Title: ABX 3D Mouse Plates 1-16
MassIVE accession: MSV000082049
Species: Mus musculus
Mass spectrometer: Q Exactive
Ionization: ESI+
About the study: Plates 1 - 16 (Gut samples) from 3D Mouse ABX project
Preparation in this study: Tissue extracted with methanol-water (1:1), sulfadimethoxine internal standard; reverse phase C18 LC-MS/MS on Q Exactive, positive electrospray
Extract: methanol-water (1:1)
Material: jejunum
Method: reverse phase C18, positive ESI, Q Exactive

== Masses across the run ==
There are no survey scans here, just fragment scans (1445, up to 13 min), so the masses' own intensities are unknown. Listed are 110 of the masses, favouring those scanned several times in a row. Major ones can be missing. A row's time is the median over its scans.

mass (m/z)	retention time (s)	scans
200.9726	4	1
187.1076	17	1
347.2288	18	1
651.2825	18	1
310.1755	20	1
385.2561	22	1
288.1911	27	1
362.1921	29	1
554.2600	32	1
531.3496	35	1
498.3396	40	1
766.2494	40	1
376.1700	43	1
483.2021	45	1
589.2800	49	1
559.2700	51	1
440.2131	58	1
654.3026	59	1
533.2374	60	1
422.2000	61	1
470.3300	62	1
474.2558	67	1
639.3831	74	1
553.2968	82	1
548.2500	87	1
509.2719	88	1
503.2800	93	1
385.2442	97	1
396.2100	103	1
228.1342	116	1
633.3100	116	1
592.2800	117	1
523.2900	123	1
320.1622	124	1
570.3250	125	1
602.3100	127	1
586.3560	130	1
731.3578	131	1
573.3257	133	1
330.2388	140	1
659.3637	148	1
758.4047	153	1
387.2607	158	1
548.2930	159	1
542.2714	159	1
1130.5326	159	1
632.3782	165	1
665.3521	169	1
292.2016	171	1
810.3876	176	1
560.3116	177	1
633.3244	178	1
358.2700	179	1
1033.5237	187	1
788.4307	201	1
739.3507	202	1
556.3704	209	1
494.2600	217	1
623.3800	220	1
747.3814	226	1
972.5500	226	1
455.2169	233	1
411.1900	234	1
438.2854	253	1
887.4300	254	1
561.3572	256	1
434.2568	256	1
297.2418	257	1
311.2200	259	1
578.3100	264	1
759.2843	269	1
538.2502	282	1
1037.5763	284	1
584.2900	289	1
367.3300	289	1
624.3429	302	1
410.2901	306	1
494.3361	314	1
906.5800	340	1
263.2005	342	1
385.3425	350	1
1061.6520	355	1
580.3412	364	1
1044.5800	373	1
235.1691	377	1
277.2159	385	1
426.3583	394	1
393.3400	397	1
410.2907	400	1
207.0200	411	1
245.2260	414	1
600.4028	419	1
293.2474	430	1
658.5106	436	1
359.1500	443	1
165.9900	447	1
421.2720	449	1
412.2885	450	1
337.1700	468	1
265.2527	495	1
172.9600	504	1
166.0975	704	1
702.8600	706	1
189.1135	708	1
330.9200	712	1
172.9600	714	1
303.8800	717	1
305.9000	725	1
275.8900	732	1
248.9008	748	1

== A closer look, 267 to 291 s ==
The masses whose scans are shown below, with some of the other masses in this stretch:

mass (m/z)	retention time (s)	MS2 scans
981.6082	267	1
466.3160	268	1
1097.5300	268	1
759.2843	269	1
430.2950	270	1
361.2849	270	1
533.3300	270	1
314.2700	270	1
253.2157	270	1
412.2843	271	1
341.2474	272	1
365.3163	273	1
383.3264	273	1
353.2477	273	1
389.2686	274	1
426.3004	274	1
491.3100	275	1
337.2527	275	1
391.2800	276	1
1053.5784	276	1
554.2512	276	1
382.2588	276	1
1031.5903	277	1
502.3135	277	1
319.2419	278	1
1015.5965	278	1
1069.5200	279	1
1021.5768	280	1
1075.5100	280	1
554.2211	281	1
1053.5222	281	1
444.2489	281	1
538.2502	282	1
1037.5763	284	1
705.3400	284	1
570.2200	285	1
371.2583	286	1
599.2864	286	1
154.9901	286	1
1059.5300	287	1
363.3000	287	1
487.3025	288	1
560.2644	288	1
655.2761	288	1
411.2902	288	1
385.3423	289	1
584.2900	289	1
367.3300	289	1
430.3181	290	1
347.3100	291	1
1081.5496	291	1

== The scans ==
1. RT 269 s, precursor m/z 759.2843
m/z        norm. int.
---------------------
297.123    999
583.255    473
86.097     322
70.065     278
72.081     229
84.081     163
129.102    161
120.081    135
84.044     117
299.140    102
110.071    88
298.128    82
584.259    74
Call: Ion C39H43N4O12+, likely [M+H]+ of C39H42N4O12; structure open. Confidence 0.74. Likely class: Tetrapyrroles and derivatives. This scan alone may not settle the call.
Annotated peaks: 70.065: C4H8N+ | 72.081: C4H10N+ | 84.044: C4H6NO+ | 84.081: C5H10N+ | 86.097: C5H12N+ | 110.071: C5H8N3+ | 120.081: C8H10N+ | 297.123: C17H17N2O3+ | 299.140: C17H19N2O3+ | 583.255: C33H35N4O6+

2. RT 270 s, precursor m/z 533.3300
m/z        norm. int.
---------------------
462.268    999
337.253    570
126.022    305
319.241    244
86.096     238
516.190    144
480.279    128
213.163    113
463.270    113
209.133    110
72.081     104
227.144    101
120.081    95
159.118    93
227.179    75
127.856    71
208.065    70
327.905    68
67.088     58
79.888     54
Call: Fragments with one fitting formula: 159.118 C12H15+, 120.081 C8H10N+, 86.096 C5H12N+, 72.081 C4H10N+.

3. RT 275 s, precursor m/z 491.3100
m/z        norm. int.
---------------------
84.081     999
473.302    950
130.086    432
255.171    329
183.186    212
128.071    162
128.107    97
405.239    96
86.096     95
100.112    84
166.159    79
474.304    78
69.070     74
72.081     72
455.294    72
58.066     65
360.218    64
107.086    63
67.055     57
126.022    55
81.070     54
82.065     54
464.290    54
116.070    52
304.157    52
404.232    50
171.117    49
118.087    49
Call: Best ion formula, uncertain: C27H43N2O6+. Confidence 0.77.
Annotated peaks: 58.066: C3H8N+ | 67.055: C5H7+ | 69.070: C5H9+ | 72.081: C4H10N+ | 81.070: C6H9+ | 82.065: C5H8N+ | 84.081: C5H10N+ | 86.096: C5H12N+ | 100.112: C6H14N+ | 107.086: C8H11+ | 116.070: C5H10NO2+ | 118.087: C5H12NO2+ | 128.071: C6H10NO2+ | 128.107: C7H14NO+ | 130.086: C6H12NO2+ | 166.159: C11H20N+ | 171.117: C13H15+ | 183.186: C11H23N2+ | 255.171: C13H23N2O3+ | 360.218: C21H30NO4+ | 405.239: C22H33N2O5+ | 473.302: C27H41N2O5+

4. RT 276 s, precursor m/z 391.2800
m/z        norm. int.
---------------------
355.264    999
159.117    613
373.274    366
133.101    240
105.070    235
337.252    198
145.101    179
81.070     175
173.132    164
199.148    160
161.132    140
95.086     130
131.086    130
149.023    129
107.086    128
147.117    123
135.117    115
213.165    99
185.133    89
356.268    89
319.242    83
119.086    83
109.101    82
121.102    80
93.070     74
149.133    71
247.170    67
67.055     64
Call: Fragments with one fitting formula: 173.132 C13H17+, 161.132 C12H17+, 159.117 C12H15+, 149.133 C11H17+, 147.117 C11H15+, 145.101 C11H13+, 135.117 C10H15+, 133.101 C10H13+, 131.086 C10H11+, 121.102 C9H13+, 119.086 C9H11+, 109.101 C8H13+, 107.086 C8H11+, 105.070 C8H9+, 95.086 C7H11+, 93.070 C7H9+, 81.070 C6H9+, 67.055 C5H7+.

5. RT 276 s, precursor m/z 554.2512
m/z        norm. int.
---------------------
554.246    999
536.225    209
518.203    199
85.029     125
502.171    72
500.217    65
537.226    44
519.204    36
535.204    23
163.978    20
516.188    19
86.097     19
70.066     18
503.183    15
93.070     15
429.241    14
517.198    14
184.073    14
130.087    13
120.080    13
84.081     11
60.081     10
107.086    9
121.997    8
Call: Precursor loses NH3 to 537.226. Fragments with one fitting formula: 130.087 C6H12NO2+, 120.080 C8H10N+, 93.070 C7H9+, 86.097 C5H12N+, 85.029 C4H5O2+, 84.081 C5H10N+, 70.066 C4H8N+.

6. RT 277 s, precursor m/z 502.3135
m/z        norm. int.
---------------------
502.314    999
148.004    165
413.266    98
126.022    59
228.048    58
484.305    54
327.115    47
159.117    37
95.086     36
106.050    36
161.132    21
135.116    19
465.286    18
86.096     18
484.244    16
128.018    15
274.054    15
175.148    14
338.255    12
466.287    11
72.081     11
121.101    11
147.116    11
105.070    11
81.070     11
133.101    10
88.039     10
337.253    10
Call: [M+Na]+ of C27H45NO6; probably Ala-CA, CC(NC(=O)CCC(C)C1CCC2C3C(O)CC4CC(O)CCC4(C)C3CC(O)C12C)C(=O)O or a near isomer. Confidence 0.77.
Possible structures for C27H45NO6 [M+Na]+ (probability): Ala-CA, CC(NC(=O)CCC(C)C1CCC2C3C(O)CC4CC(O)CCC4(C)C3CC(O)C12C)C(=O)O: 10% | none of these: 90%
Annotated peaks: 72.081: C4H10N+ | 81.070: C6H9+ | 86.096: C5H12N+ | 88.039: C3H6NO2+ | 95.086: C7H11+ | 105.070: C8H9+ | 106.050: C3H8NO3+ | 121.101: C9H13+ | 133.101: C10H13+ | 135.116: C10H15+ | 147.116: C11H15+ | 159.117: C12H15+ | 161.132: C12H17+ | 175.148: C13H19+ | 228.048: C7H11NNaO6+ | 337.253: C24H33O+ | 338.255: C16H36NO6+ | 413.266: C24H38NaO4+ | 484.305: C27H43NNaO5+ | 502.314: C27H45NNaO6+ precursor

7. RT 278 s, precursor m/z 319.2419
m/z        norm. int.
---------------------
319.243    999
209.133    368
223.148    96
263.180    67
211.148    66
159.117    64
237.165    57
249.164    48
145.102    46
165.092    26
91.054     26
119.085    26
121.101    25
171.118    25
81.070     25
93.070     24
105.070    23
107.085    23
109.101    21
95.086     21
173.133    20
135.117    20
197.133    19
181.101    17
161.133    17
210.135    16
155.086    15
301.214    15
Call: Best ion formula, uncertain: C24H31+. Confidence 0.69.
Annotated peaks: 81.070: C6H9+ | 91.054: C7H7+ | 93.070: C7H9+ | 95.086: C7H11+ | 105.070: C8H9+ | 107.085: C8H11+ | 109.101: C8H13+ | 119.085: C9H11+ | 121.101: C9H13+ | 135.117: C10H15+ | 145.102: C11H13+ | 155.086: C12H11+ | 159.117: C12H15+ | 161.133: C12H17+ | 171.118: C13H15+ | 173.133: C13H17+ | 181.101: C14H13+ | 197.133: C15H17+ | 209.133: C16H17+ | 211.148: C16H19+ | 223.148: C17H19+ | 237.165: C18H21+ | 249.164: C19H21+ | 263.180: C20H23+ | 319.243: C24H31+ precursor

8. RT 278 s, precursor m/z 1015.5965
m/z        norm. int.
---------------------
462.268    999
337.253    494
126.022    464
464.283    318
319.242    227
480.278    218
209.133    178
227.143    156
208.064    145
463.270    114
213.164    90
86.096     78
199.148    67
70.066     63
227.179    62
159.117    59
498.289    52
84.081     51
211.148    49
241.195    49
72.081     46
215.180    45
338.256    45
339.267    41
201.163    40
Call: Fragments with one fitting formula: 159.117 C12H15+, 86.096 C5H12N+, 84.081 C5H10N+, 70.066 C4H8N+.

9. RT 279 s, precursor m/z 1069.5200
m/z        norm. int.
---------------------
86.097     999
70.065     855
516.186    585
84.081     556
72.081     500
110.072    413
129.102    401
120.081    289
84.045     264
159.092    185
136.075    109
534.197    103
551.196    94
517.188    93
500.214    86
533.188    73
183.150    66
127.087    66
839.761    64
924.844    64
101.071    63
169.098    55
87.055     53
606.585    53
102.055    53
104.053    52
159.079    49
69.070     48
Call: Fragments with one fitting formula: 159.092 C10H11N2+, 127.087 C6H11N2O+, 120.081 C8H10N+, 102.055 C4H8NO2+, 101.071 C4H9N2O+, 87.055 C3H7N2O+, 86.097 C5H12N+, 84.081 C5H10N+, 84.045 C4H6NO+, 72.081 C4H10N+, 70.065 C4H8N+.

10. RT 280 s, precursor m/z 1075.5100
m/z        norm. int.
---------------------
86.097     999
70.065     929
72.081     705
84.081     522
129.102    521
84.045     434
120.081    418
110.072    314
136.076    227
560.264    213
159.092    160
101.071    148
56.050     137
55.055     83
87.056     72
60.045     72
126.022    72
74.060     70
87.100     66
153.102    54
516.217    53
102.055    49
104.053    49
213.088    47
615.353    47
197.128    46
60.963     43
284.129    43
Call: Fragments with one fitting formula: 159.092 C10H11N2+, 136.076 C8H10NO+, 120.081 C8H10N+, 110.072 C5H8N3+, 101.071 C4H9N2O+, 87.056 C3H7N2O+, 86.097 C5H12N+, 84.081 C5H10N+, 84.045 C4H6NO+, 74.060 C3H8NO+, 72.081 C4H10N+, 70.065 C4H8N+, 60.045 C2H6NO+, 56.050 C3H6N+, 55.055 C4H7+.

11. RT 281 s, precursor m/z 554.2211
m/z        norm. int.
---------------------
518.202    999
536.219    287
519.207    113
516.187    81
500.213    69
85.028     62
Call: Formula candidates: C30H36NO7S+, score 0.48. Precursor loses 2 H2O to 518.202. Fragments with one fitting formula: 85.028 C4H5O2+.

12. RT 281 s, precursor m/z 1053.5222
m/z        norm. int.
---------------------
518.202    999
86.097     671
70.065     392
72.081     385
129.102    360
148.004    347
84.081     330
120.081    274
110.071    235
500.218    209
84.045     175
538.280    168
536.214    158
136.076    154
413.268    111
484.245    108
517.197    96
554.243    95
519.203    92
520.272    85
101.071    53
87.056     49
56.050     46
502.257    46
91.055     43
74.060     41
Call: Fragments with one fitting formula: 136.076 C8H10NO+, 120.081 C8H10N+, 110.071 C5H8N3+, 101.071 C4H9N2O+, 86.097 C5H12N+, 84.081 C5H10N+, 84.045 C4H6NO+, 72.081 C4H10N+, 70.065 C4H8N+.

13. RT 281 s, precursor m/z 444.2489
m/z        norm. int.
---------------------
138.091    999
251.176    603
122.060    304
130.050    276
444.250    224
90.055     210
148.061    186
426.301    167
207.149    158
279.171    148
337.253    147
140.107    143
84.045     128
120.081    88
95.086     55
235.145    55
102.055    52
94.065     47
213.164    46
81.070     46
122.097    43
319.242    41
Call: Best ion formula, uncertain: C24H34N3O5+. This ion alone may not settle the call. Confidence 0.50.
Annotated peaks: 81.070: C6H9+ | 84.045: C4H6NO+ | 90.055: C3H8NO2+ | 94.065: C6H8N+ | 95.086: C7H11+ | 102.055: C4H8NO2+ | 120.081: C8H10N+ | 122.060: C7H8NO+ | 122.097: C8H12N+ | 130.050: C5H8NO3+ | 138.091: C8H12NO+ | 140.107: C8H14NO+ | 148.061: C5H10NO4+ | 207.149: C12H19N2O+ | 213.164: C16H21+ | 235.145: C13H19N2O2+ | 251.176: C14H23N2O2+ | 279.171: C15H23N2O3+ | 337.253: C22H31N3+• | 444.250: C24H34N3O5+ precursor

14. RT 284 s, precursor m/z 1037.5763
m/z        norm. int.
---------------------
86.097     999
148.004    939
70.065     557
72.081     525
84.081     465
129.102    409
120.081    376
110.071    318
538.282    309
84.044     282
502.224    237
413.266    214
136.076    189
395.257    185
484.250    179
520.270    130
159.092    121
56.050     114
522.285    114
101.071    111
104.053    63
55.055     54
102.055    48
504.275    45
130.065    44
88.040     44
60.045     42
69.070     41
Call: Fragments with one fitting formula: 159.092 C10H11N2+, 136.076 C8H10NO+, 120.081 C8H10N+, 110.071 C5H8N3+, 101.071 C4H9N2O+, 86.097 C5H12N+, 84.081 C5H10N+, 84.044 C4H6NO+, 72.081 C4H10N+, 70.065 C4H8N+, 56.050 C3H6N+, 55.055 C4H7+.

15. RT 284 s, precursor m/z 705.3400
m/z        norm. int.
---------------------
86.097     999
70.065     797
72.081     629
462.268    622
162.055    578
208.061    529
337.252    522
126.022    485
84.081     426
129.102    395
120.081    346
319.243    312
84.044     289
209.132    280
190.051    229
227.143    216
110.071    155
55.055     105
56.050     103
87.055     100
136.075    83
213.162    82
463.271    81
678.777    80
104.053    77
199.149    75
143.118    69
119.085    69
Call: Fragments with one fitting formula: 143.118 C7H15N2O+, 120.081 C8H10N+, 119.085 C9H11+, 110.071 C5H8N3+, 87.055 C3H7N2O+, 86.097 C5H12N+, 84.081 C5H10N+, 84.044 C4H6NO+, 72.081 C4H10N+, 70.065 C4H8N+, 56.050 C3H6N+, 55.055 C4H7+.

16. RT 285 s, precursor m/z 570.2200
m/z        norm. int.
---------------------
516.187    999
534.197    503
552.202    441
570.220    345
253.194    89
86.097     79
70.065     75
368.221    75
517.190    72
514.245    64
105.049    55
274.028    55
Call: Precursor loses 3 H2O to 516.187. Fragments with one fitting formula: 86.097 C5H12N+, 70.065 C4H8N+.

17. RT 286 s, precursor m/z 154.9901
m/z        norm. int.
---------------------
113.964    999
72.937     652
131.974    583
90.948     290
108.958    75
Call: Likely inorganic or metal-containing ion. Confidence 0.80.

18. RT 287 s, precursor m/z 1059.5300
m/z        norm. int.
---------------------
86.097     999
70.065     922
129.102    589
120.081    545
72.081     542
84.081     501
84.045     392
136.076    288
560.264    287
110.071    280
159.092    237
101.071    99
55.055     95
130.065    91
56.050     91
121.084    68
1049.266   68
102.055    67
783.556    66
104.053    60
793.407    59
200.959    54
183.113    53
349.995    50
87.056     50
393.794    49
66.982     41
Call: Fragments with one fitting formula: 159.092 C10H11N2+, 136.076 C8H10NO+, 130.065 C9H8N+, 120.081 C8H10N+, 110.071 C5H8N3+, 102.055 C4H8NO2+, 101.071 C4H9N2O+, 87.056 C3H7N2O+, 86.097 C5H12N+, 84.081 C5H10N+, 84.045 C4H6NO+, 72.081 C4H10N+, 70.065 C4H8N+, 56.050 C3H6N+, 55.055 C4H7+.

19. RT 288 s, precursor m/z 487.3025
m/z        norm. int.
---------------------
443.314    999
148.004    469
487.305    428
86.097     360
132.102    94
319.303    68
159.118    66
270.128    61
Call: Precursor loses CO2 to 443.314. Fragments with one fitting formula: 86.097 C5H12N+.

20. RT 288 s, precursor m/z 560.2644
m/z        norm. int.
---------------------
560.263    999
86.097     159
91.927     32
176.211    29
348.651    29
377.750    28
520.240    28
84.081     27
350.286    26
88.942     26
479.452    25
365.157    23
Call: Fragments with one fitting formula: 86.097 C5H12N+, 84.081 C5H10N+.

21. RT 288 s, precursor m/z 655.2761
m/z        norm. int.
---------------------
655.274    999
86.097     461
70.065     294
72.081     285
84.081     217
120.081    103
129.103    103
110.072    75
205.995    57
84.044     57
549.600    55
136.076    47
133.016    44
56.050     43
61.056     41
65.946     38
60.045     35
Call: Best ion formula, uncertain: C36H39N4O8+. This scan alone may not settle the call. Confidence 0.75.
Annotated peaks: 56.050: C3H6N+ | 60.045: C2H6NO+ | 70.065: C4H8N+ | 72.081: C4H10N+ | 84.044: C4H6NO+ | 84.081: C5H10N+ | 86.097: C5H12N+ | 110.072: C5H8N3+ | 120.081: C8H10N+ | 136.076: C8H10NO+ | 655.274: C36H39N4O8+ precursor

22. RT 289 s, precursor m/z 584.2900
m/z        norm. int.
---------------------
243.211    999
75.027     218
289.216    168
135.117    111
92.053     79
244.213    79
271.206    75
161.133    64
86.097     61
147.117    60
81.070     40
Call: Formula candidates: C29H46NO9S+, score 0.09. Fragments with one fitting formula: 161.133 C12H17+, 147.117 C11H15+, 135.117 C10H15+, 86.097 C5H12N+.

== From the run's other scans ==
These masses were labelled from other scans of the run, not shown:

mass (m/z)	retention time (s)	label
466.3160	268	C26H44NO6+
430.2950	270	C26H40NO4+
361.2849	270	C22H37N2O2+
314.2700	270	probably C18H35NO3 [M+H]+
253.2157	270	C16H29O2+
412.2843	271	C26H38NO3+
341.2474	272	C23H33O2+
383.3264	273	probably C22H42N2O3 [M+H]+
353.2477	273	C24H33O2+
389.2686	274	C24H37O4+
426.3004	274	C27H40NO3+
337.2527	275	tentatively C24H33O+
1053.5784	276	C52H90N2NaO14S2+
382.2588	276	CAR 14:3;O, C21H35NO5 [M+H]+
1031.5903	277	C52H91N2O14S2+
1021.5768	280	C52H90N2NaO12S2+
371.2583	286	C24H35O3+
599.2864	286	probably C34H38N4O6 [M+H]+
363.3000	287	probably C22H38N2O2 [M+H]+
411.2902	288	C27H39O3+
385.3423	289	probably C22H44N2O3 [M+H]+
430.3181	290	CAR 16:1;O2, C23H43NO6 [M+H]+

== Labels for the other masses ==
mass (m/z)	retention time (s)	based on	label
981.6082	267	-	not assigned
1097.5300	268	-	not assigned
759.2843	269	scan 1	probably C39H42N4O12 [M+H]+
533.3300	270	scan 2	not assigned
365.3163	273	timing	probably [M+H-H2O]+ of the molecule that gives 383.3264 (C22H42N2O3)
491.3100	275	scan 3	tentatively C27H43N2O6+
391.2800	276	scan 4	not assigned
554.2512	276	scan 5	not assigned
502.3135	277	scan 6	likely Ala-CA or an isomer, C27H45NO6 [M+Na]+
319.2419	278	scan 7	tentatively C24H31+
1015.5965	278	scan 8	not assigned
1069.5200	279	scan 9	not assigned
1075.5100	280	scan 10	not assigned
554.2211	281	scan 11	not assigned
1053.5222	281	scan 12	not assigned
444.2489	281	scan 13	tentatively C24H34N3O5+
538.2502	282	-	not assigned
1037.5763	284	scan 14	not assigned
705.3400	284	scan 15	not assigned
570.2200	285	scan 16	not assigned
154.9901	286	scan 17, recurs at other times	probably an inorganic or metal-containing ion (perhaps background, or a peak's tail)
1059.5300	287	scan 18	not assigned
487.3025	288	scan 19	not assigned
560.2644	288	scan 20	not assigned
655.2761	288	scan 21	tentatively C36H39N4O8+
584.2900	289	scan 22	not assigned
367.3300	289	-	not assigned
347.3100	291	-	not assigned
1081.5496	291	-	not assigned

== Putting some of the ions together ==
- At 273 s, 2 masses probably come from one molecule, C22H42N2O3: 383.3264 [M+H]+ and 365.3163 [M+H-H2O]+.